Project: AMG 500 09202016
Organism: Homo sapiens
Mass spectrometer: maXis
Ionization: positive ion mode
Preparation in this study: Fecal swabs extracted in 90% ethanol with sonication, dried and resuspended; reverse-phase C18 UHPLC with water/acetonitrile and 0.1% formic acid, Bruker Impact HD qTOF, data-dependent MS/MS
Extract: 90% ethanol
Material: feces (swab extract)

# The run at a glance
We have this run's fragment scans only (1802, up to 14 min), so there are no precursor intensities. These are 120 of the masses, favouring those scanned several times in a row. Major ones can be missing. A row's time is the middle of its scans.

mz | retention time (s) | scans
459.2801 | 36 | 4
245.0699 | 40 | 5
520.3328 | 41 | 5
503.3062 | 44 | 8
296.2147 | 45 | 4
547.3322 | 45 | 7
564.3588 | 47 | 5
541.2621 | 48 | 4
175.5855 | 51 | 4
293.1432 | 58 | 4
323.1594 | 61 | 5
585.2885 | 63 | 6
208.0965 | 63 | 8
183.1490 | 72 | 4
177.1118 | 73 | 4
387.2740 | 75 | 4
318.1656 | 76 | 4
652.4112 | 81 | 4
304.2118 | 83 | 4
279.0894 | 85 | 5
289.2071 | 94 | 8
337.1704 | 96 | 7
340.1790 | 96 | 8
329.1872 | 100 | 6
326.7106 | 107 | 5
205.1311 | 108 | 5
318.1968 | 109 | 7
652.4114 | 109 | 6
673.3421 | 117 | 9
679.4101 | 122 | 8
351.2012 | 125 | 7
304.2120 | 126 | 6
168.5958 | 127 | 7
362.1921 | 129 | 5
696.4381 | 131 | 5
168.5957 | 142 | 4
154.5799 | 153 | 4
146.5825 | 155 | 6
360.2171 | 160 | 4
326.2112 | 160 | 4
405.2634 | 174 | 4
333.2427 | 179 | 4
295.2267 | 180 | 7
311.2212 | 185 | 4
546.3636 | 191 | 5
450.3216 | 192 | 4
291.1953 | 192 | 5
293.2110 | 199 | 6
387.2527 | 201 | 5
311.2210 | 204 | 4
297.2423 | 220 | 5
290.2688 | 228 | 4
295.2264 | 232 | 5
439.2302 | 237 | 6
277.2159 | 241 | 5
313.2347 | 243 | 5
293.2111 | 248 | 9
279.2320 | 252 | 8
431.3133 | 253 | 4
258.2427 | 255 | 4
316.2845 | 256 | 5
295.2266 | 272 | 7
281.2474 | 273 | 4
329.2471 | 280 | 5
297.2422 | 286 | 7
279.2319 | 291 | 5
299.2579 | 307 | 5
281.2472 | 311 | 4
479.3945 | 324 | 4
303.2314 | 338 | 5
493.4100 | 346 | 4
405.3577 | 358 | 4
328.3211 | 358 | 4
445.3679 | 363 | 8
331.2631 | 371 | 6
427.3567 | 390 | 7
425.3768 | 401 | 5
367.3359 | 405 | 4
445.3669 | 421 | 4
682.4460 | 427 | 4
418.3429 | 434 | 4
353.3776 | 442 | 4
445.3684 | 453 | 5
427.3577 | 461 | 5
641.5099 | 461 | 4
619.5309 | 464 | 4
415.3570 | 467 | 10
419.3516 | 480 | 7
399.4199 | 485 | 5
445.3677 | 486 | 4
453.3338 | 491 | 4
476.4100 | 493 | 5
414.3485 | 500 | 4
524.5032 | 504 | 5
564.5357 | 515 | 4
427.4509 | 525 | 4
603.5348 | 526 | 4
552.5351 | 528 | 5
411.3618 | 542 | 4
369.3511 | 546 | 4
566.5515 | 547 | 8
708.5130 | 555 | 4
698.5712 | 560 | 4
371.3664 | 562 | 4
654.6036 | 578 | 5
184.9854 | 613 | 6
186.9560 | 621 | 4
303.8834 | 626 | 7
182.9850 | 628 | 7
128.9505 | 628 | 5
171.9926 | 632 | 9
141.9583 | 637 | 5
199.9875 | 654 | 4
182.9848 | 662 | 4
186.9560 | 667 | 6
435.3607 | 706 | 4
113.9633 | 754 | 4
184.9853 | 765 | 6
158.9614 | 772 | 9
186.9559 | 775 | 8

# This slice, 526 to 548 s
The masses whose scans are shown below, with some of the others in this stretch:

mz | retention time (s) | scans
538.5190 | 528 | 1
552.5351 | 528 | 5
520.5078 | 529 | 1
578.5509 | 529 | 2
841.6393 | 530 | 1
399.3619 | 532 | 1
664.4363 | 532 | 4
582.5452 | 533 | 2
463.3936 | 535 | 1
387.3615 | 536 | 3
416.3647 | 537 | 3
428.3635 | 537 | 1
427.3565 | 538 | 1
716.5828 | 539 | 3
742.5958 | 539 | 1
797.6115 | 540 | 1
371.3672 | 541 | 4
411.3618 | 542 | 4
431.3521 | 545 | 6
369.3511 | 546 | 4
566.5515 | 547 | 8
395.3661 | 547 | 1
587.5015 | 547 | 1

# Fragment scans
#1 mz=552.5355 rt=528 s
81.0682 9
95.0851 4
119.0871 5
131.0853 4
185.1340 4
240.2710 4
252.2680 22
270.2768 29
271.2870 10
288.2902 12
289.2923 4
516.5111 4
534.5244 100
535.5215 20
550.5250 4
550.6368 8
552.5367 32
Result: C35H70NO3+; most likely C35H69NO3 as [M+H]+. No structure assigned. Likely class: Sphingolipids. A better scan would help confirm this.
Peaks:
95.0851: C7H11+
131.0853: C10H11+
252.2680: C17H34N+
288.2902: C17H38NO2+
516.5111: C35H66NO+ (loss of 2 H2O)
534.5244: C35H68NO2+ (loss of H2O)
552.5367: precursor

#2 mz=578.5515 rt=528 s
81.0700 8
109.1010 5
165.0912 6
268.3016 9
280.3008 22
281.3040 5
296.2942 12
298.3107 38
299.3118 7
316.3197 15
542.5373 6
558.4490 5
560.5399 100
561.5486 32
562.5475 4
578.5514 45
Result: A weak lead: Cer 37:2;O2, C37H71NO3, [M+H]+.
Peaks:
81.0700: C6H9+
109.1010: C8H13+
165.0912: C10H13O2+
296.2942: C19H38NO+
298.3107: C19H40NO+
316.3197: C19H42NO2+
560.5399: C37H70NO2+ (loss of H2O)
578.5514: precursor

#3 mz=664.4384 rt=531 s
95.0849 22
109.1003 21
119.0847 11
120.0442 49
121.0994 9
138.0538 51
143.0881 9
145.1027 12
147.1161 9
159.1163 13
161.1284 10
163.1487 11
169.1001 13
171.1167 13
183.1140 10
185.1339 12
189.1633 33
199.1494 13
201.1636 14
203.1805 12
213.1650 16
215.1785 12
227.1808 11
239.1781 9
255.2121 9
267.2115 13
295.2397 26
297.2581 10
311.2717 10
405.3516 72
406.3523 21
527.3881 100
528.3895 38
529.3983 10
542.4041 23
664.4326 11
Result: Tentatively Zucchini factor B, CC1(COC(=O)c2ccccc2)CCC2(C)CCC3(C)C4=CCC5C(C)(CCC(OC(=O)c6ccc(N)cc6)C5(C)C)C4=CCC3(C)C2C1 or a related isomer (C44H57NO4, [M+H]+).
Ranked candidates:
Zucchini factor B, CC1(COC(=O)c2ccccc2)CCC2(C)CCC3(C)C4=CCC5C(C)(CCC(OC(=O)c6ccc(N)cc6)C5(C)C)C4=CCC3(C)C2C1 as [M+H]+ (0.41)
7-Epizucchini factor A, CC1(COC(=O)c2ccccc2)CCC2(C)CCC3(C)C4=C(CCC3(C)C2C1)C1(C)CCC(OC(=O)c2ccc(N)cc2)C(C)(C)C1CC4O as [M+H-H2O]+ (0.05)
none of these (0.54)
Peaks:
95.0849: C7H11+
109.1003: C8H13+
119.0847: C9H11+
120.0442: C7H6NO+
138.0538: C7H8NO2+
147.1161: C11H15+
159.1163: C12H15+
163.1487: C12H19+
169.1001: C13H13+
171.1167: C13H15+
189.1633: C14H21+
201.1636: C15H21+
215.1785: C16H23+
239.1781: C18H23+
297.2581: C22H33+
311.2717: C23H35+
405.3516: C30H45+
527.3881: C37H51O2+
664.4326: precursor

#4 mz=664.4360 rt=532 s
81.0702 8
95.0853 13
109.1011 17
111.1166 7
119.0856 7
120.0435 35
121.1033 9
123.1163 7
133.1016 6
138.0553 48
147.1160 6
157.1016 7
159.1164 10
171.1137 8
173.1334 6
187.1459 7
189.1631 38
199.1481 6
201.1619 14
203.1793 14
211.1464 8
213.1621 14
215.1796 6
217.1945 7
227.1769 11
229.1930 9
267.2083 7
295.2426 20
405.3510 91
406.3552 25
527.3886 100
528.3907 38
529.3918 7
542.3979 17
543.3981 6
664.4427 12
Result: Tentatively Zucchini factor B, CC1(COC(=O)c2ccccc2)CCC2(C)CCC3(C)C4=CCC5C(C)(CCC(OC(=O)c6ccc(N)cc6)C5(C)C)C4=CCC3(C)C2C1 or a related isomer (C44H57NO4, [M+H]+).
Ranked candidates:
Zucchini factor B, CC1(COC(=O)c2ccccc2)CCC2(C)CCC3(C)C4=CCC5C(C)(CCC(OC(=O)c6ccc(N)cc6)C5(C)C)C4=CCC3(C)C2C1 as [M+H]+ (0.41)
7-Epizucchini factor A, CC1(COC(=O)c2ccccc2)CCC2(C)CCC3(C)C4=C(CCC3(C)C2C1)C1(C)CCC(OC(=O)c2ccc(N)cc2)C(C)(C)C1CC4O as [M+H-H2O]+ (0.05)
none of these (0.54)
Peaks:
81.0702: C6H9+
95.0853: C7H11+
109.1011: C8H13+
111.1166: C8H15+
119.0856: C9H11+
120.0435: C7H6NO+
123.1163: C9H15+
133.1016: C10H13+
138.0553: C7H8NO2+
147.1160: C11H15+
157.1016: C12H13+
159.1164: C12H15+
189.1631: C14H21+
199.1481: C15H19+
203.1793: C15H23+
215.1796: C16H23+
217.1945: C16H25+
405.3510: C30H45+
527.3886: C37H51O2+
542.3979: C37H52NO2+
543.3981: C41H51+
664.4427: precursor

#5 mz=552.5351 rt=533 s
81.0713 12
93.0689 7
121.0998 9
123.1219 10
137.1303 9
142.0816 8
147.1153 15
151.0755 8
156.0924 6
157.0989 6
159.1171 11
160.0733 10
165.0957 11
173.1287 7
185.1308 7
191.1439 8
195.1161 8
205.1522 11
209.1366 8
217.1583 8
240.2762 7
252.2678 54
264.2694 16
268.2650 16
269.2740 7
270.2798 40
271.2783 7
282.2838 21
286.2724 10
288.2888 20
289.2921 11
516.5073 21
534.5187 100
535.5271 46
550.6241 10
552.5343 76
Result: Composition C35H70NO3+; not identified further.

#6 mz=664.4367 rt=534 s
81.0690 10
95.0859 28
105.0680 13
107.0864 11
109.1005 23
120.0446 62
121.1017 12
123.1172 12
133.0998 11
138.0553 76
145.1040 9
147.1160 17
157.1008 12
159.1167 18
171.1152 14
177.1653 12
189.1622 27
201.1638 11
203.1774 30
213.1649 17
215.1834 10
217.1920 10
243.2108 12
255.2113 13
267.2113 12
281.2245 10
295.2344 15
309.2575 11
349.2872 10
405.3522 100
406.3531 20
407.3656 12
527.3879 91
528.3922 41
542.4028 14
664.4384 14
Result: Tentatively Zucchini factor B, CC1(COC(=O)c2ccccc2)CCC2(C)CCC3(C)C4=CCC5C(C)(CCC(OC(=O)c6ccc(N)cc6)C5(C)C)C4=CCC3(C)C2C1 or a related isomer (C44H57NO4, [M+H]+).
Ranked candidates:
Zucchini factor B, CC1(COC(=O)c2ccccc2)CCC2(C)CCC3(C)C4=CCC5C(C)(CCC(OC(=O)c6ccc(N)cc6)C5(C)C)C4=CCC3(C)C2C1 as [M+H]+ (0.41)
7-Epizucchini factor A, CC1(COC(=O)c2ccccc2)CCC2(C)CCC3(C)C4=C(CCC3(C)C2C1)C1(C)CCC(OC(=O)c2ccc(N)cc2)C(C)(C)C1CC4O as [M+H-H2O]+ (0.05)
none of these (0.54)
Peaks:
81.0690: C6H9+
95.0859: C7H11+
109.1005: C8H13+
120.0446: C7H6NO+
121.1017: C9H13+
123.1172: C9H15+
138.0553: C7H8NO2+
147.1160: C11H15+
157.1008: C12H13+
159.1167: C12H15+
201.1638: C15H21+
243.2108: C18H27+
309.2575: C23H33+
349.2872: C26H37+
405.3522: C30H45+
407.3656: C30H47+
527.3879: C37H51O2+
664.4384: precursor

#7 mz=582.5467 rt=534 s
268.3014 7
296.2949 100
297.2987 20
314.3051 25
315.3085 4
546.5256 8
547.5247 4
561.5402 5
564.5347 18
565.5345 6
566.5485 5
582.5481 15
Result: A weak lead: Cer 36:1;O3, C36H71NO4, [M+H]+. A better scan would help confirm this.
Peaks:
296.2949: C19H38NO+
314.3051: C19H40NO2+
564.5347: C36H70NO3+ (loss of H2O)
582.5481: precursor

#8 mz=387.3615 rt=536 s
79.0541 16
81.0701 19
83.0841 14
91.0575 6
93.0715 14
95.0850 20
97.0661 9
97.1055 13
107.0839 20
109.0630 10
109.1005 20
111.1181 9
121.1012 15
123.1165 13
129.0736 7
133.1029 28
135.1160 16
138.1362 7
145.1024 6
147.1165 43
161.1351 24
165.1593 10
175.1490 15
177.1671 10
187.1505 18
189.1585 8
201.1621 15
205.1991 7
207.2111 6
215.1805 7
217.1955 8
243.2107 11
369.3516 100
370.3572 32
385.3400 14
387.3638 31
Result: [M+H]+ of C27H46O; probably Cholesterol, CC(C)CCCC(C)C1CCC2C3CC=C4CC(O)CCC4(C)C3CCC12C or a near isomer.
Ranked candidates for C27H46O [M+H]+:
Cholesterol, CC(C)CCCC(C)C1CCC2C3CC=C4CC(O)CCC4(C)C3CCC12C (0.23)
CC(C)CCCC(C)C1CC2C3CC=C4CC(O)CCC4(C)C3CCC2(C)C1 (0.07)
CC(C)CCCC(C)C1CCC2C3=CCC4CCCC(O)C4(C)C3CCC21C (0.05)
CC(C)CCCC(C)C1CCC2(C)C3=CCC4CC(O)CCC4(C)C3CCC12 (0.04)
none of these (0.61)
Peaks:
79.0541: C6H7+
81.0701: C6H9+
95.0850: C7H11+
109.1005: C8H13+
121.1012: C9H13+
123.1165: C9H15+
135.1160: C10H15+
147.1165: C11H15+
207.2111: C15H27+
217.1955: C16H25+
243.2107: C18H27+
369.3516: C27H45+ (loss of H2O)
387.3638: precursor

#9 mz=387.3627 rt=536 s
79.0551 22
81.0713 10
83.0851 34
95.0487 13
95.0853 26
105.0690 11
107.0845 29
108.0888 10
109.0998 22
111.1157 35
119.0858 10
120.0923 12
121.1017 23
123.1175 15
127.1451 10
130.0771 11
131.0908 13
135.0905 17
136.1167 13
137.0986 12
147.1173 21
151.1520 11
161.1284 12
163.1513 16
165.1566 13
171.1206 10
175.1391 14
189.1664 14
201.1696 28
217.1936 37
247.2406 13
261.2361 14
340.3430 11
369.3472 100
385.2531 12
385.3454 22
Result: Composition C27H47O+; not identified further. A better scan would help confirm this.

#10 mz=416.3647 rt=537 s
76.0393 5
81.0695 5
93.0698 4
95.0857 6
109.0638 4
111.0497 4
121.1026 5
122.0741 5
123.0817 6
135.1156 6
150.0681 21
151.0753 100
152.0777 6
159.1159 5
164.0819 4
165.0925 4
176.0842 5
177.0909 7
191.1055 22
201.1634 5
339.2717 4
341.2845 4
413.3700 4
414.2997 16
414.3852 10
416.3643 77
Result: Low-mass fragments fit 151.0753 C9H11O2+, 95.0857 C7H11+, 81.0695 C6H9+. Formula candidates: C24H51NO2P+ 0.12.

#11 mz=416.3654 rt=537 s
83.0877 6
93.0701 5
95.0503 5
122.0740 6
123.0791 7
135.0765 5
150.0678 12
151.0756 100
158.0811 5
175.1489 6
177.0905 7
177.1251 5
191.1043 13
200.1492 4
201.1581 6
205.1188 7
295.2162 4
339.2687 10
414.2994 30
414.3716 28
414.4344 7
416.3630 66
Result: Low-mass fragments fit 158.0811 C7H12NO3+, 151.0756 C9H11O2+, 93.0701 C7H9+.

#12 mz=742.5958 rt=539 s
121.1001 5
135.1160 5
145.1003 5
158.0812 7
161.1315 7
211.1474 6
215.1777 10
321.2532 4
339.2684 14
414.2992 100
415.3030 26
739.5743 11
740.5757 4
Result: Best ion formula, uncertain: C46H80NO6+.
Ranked candidates for C46H79NO6 [M+H]+:
CCCCCCCCC=CCCCCCCCCCC(=O)OC1CCC2(C)C(CCC3C2CC(O)C2(C)C(C(C)CCC(=O)NCC(=O)O)CCC32)C1 (0.19)
none of these (0.81)
Peaks:
121.1001: C9H13+
135.1160: C10H15+
145.1003: C11H13+
158.0812: C7H12NO3+
161.1315: C12H17+
211.1474: C16H19+
339.2684: C24H35O+
414.2992: C26H40NO3+

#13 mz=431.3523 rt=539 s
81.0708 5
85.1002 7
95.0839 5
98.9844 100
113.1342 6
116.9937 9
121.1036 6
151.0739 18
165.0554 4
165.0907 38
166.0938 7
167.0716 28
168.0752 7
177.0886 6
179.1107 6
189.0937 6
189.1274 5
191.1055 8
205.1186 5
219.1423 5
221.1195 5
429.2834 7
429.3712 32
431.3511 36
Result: Best ion formula, uncertain: C28H47O3+. A better scan would help confirm this.

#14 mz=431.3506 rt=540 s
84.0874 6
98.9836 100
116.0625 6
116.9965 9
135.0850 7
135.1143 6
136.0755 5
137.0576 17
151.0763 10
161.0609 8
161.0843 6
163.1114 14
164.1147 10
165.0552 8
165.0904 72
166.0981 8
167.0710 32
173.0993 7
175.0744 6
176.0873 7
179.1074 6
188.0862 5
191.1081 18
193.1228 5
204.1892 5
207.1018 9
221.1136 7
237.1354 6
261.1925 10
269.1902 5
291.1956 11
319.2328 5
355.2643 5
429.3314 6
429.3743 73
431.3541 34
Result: Best ion formula, uncertain: C28H47O3+. A better scan would help confirm this.

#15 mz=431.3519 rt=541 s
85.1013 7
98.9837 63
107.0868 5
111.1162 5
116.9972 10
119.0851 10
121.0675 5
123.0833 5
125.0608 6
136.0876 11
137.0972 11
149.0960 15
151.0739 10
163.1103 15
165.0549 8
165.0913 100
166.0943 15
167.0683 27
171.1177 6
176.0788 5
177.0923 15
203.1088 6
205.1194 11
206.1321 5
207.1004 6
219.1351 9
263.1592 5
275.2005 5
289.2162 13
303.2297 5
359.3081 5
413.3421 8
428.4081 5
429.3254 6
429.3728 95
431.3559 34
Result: Best ion formula, uncertain: C28H47O3+. A better scan would help confirm this.

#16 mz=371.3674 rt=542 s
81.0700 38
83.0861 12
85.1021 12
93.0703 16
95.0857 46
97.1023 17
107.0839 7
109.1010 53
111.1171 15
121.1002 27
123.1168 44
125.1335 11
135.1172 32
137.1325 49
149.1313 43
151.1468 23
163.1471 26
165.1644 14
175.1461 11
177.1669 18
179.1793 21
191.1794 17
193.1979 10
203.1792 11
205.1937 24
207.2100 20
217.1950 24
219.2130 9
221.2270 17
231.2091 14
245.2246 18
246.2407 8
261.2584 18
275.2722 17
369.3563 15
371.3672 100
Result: Composition C27H47+; not identified further.
Peaks:
81.0700: C6H9+
83.0861: C6H11+
93.0703: C7H9+
95.0857: C7H11+
109.1010: C8H13+
111.1171: C8H15+
121.1002: C9H13+
123.1168: C9H15+
135.1172: C10H15+
137.1325: C10H17+
149.1313: C11H17+
163.1471: C12H19+
165.1644: C12H21+
179.1793: C13H23+
191.1794: C14H23+
203.1792: C15H23+
205.1937: C15H25+
207.2100: C15H27+
217.1950: C16H25+
221.2270: C16H29+
275.2722: C20H35+ (loss of C7H12)
371.3672: precursor

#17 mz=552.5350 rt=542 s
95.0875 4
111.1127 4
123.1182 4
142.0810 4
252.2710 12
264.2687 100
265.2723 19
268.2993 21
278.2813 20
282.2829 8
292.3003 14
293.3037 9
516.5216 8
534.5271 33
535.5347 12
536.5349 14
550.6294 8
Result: A weak lead: Cer 35:1;O2, C35H69NO3, [M+H]+. A better scan would help confirm this.
Peaks:
264.2687: C18H34N+
268.2993: C18H38N+
292.3003: C20H38N+

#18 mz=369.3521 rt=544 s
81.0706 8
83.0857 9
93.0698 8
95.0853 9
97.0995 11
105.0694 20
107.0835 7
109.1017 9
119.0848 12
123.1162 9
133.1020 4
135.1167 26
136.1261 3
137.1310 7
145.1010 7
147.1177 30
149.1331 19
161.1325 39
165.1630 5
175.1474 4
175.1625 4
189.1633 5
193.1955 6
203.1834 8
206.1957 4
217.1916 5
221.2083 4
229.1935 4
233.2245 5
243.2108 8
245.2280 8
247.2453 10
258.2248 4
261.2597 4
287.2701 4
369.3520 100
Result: Composition C27H45+; not identified further.
Peaks:
81.0706: C6H9+
83.0857: C6H11+
93.0698: C7H9+
95.0853: C7H11+
105.0694: C8H9+
109.1017: C8H13+
119.0848: C9H11+
123.1162: C9H15+
135.1167: C10H15+
145.1010: C11H13+
149.1331: C11H17+
161.1325: C12H17+
165.1630: C12H21+
175.1474: C13H19+
189.1633: C14H21+
193.1955: C14H25+
243.2108: C18H27+
369.3520: precursor

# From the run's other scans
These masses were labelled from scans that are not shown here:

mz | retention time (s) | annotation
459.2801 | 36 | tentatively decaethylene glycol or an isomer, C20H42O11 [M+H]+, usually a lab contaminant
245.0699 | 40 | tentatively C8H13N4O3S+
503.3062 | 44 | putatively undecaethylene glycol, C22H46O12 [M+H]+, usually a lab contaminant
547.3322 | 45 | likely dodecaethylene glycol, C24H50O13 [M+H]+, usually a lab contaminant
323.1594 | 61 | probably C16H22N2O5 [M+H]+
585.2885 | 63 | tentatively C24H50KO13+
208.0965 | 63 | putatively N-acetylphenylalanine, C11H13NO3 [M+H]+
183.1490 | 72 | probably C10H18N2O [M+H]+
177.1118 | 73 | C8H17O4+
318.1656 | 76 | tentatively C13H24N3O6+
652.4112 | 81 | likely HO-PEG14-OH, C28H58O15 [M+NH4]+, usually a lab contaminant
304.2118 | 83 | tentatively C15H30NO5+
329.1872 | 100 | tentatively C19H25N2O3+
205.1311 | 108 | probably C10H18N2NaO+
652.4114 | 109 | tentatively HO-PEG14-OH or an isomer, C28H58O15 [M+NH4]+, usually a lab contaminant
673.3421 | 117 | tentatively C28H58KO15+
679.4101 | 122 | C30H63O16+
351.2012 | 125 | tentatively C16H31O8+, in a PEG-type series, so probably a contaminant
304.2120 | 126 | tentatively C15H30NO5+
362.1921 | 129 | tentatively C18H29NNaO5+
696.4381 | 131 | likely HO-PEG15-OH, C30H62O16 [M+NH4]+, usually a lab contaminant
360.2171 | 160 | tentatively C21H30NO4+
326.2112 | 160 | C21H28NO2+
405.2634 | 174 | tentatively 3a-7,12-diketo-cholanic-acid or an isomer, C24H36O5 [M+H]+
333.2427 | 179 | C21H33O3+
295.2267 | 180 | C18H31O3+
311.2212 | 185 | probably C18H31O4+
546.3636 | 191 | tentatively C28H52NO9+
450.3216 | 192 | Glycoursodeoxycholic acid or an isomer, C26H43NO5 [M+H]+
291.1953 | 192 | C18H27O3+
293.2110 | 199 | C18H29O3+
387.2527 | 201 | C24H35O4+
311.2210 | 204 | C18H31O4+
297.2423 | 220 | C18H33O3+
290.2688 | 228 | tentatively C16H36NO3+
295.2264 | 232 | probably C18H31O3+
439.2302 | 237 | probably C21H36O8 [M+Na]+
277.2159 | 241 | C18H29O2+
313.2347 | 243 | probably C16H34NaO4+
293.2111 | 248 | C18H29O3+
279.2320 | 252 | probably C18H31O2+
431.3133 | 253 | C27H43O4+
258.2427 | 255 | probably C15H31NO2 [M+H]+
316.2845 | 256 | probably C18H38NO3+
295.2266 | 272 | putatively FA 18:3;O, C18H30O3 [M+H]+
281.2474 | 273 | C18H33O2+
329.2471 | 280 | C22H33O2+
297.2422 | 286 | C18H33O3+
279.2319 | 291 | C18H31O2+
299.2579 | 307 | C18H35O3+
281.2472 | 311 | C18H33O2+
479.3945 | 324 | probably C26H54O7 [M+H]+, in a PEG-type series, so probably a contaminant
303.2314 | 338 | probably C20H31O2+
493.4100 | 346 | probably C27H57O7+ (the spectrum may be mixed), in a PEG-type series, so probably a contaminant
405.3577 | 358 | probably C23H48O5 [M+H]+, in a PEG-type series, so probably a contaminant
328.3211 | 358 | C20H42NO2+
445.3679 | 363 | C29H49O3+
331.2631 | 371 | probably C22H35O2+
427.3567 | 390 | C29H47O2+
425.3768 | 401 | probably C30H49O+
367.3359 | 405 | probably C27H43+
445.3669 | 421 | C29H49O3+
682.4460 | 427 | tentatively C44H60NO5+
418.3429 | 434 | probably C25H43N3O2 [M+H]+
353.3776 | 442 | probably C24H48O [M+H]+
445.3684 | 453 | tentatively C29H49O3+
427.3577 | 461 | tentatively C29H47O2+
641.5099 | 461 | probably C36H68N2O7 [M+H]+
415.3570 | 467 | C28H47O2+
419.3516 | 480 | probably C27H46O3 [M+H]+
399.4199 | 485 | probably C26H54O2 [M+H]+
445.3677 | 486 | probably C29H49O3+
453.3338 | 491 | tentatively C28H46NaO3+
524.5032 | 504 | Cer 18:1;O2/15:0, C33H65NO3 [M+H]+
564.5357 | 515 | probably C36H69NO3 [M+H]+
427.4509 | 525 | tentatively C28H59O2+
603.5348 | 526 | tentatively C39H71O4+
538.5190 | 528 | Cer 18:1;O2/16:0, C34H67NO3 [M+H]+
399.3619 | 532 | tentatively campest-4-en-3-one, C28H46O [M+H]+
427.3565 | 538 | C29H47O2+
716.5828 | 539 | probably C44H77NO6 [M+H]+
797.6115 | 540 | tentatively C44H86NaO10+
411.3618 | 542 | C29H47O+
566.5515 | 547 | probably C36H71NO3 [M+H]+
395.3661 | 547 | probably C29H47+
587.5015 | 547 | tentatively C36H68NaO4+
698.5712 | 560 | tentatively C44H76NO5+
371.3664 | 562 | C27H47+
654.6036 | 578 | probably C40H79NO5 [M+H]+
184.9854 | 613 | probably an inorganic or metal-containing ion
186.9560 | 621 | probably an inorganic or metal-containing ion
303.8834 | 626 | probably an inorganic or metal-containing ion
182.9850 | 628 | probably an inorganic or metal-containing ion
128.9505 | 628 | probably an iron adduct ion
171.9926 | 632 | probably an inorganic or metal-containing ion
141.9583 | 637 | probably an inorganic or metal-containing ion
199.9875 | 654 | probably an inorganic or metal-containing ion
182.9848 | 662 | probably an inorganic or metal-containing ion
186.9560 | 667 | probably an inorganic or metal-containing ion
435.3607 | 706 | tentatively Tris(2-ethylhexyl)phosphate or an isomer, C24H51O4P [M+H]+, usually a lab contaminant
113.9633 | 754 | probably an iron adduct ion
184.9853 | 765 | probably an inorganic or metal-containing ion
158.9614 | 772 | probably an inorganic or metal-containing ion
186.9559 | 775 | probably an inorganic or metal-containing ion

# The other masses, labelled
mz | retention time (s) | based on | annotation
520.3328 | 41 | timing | probably [M+NH4]+ of the molecule that gives 503.3062 (putatively undecaethylene glycol), usually a lab contaminant
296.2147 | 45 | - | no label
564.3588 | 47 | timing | probably [M+NH4]+ of the molecule that gives 547.3322 (likely dodecaethylene glycol), usually a lab contaminant
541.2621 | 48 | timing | probably [M+K]+ of the molecule that gives 503.3062 (putatively undecaethylene glycol), usually a lab contaminant
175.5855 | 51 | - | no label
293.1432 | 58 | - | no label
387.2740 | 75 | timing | probably [2M+Na]+ of the molecule that gives 183.1490 (C10H18N2O)
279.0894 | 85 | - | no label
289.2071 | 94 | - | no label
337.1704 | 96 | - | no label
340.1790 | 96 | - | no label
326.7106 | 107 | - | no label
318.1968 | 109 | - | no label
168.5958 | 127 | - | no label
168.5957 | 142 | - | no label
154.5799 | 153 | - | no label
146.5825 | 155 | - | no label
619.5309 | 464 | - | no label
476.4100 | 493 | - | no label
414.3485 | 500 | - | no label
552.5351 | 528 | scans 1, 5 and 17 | tentatively Cer 35:1;O2, C35H69NO3 [M+H]+
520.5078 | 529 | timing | probably [M+H-H2O]+ of the molecule that gives 538.5190 (Cer 18:1;O2/16:0)
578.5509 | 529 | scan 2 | tentatively Cer 37:2;O2, C37H71NO3 [M+H]+
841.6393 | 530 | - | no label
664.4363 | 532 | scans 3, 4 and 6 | tentatively Zucchini factor B or an isomer, C44H57NO4 [M+H]+
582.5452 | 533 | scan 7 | tentatively Cer 36:1;O3, C36H71NO4 [M+H]+
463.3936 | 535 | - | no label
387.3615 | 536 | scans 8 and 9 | likely Cholesterol or an isomer, C27H46O [M+H]+
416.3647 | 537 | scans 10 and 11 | no label
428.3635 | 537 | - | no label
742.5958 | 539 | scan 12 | tentatively C46H80NO6+
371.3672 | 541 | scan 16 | C27H47+
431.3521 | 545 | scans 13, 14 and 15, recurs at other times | tentatively C28H47O3+ (perhaps background, or a peak's tail)
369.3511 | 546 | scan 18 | C27H45+
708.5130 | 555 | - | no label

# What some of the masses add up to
- At 44 s, 3 masses probably come from one molecule, putatively undecaethylene glycol (C22H46O12), usually a lab contaminant: 503.3062 [M+H]+, 520.3328 [M+NH4]+ and 541.2621 [M+K]+.
- At 45 s, 2 masses probably come from one molecule, likely dodecaethylene glycol (C24H50O13), usually a lab contaminant: 547.3322 [M+H]+ and 564.3588 [M+NH4]+.
- At 72 s, 2 masses probably come from one molecule, C10H18N2O: 183.1490 [M+H]+ and 387.2740 [2M+Na]+.
- At 528 s, 2 masses probably come from one molecule, Cer 18:1;O2/16:0 (C34H67NO3): 538.5190 [M+H]+ and 520.5078 [M+H-H2O]+.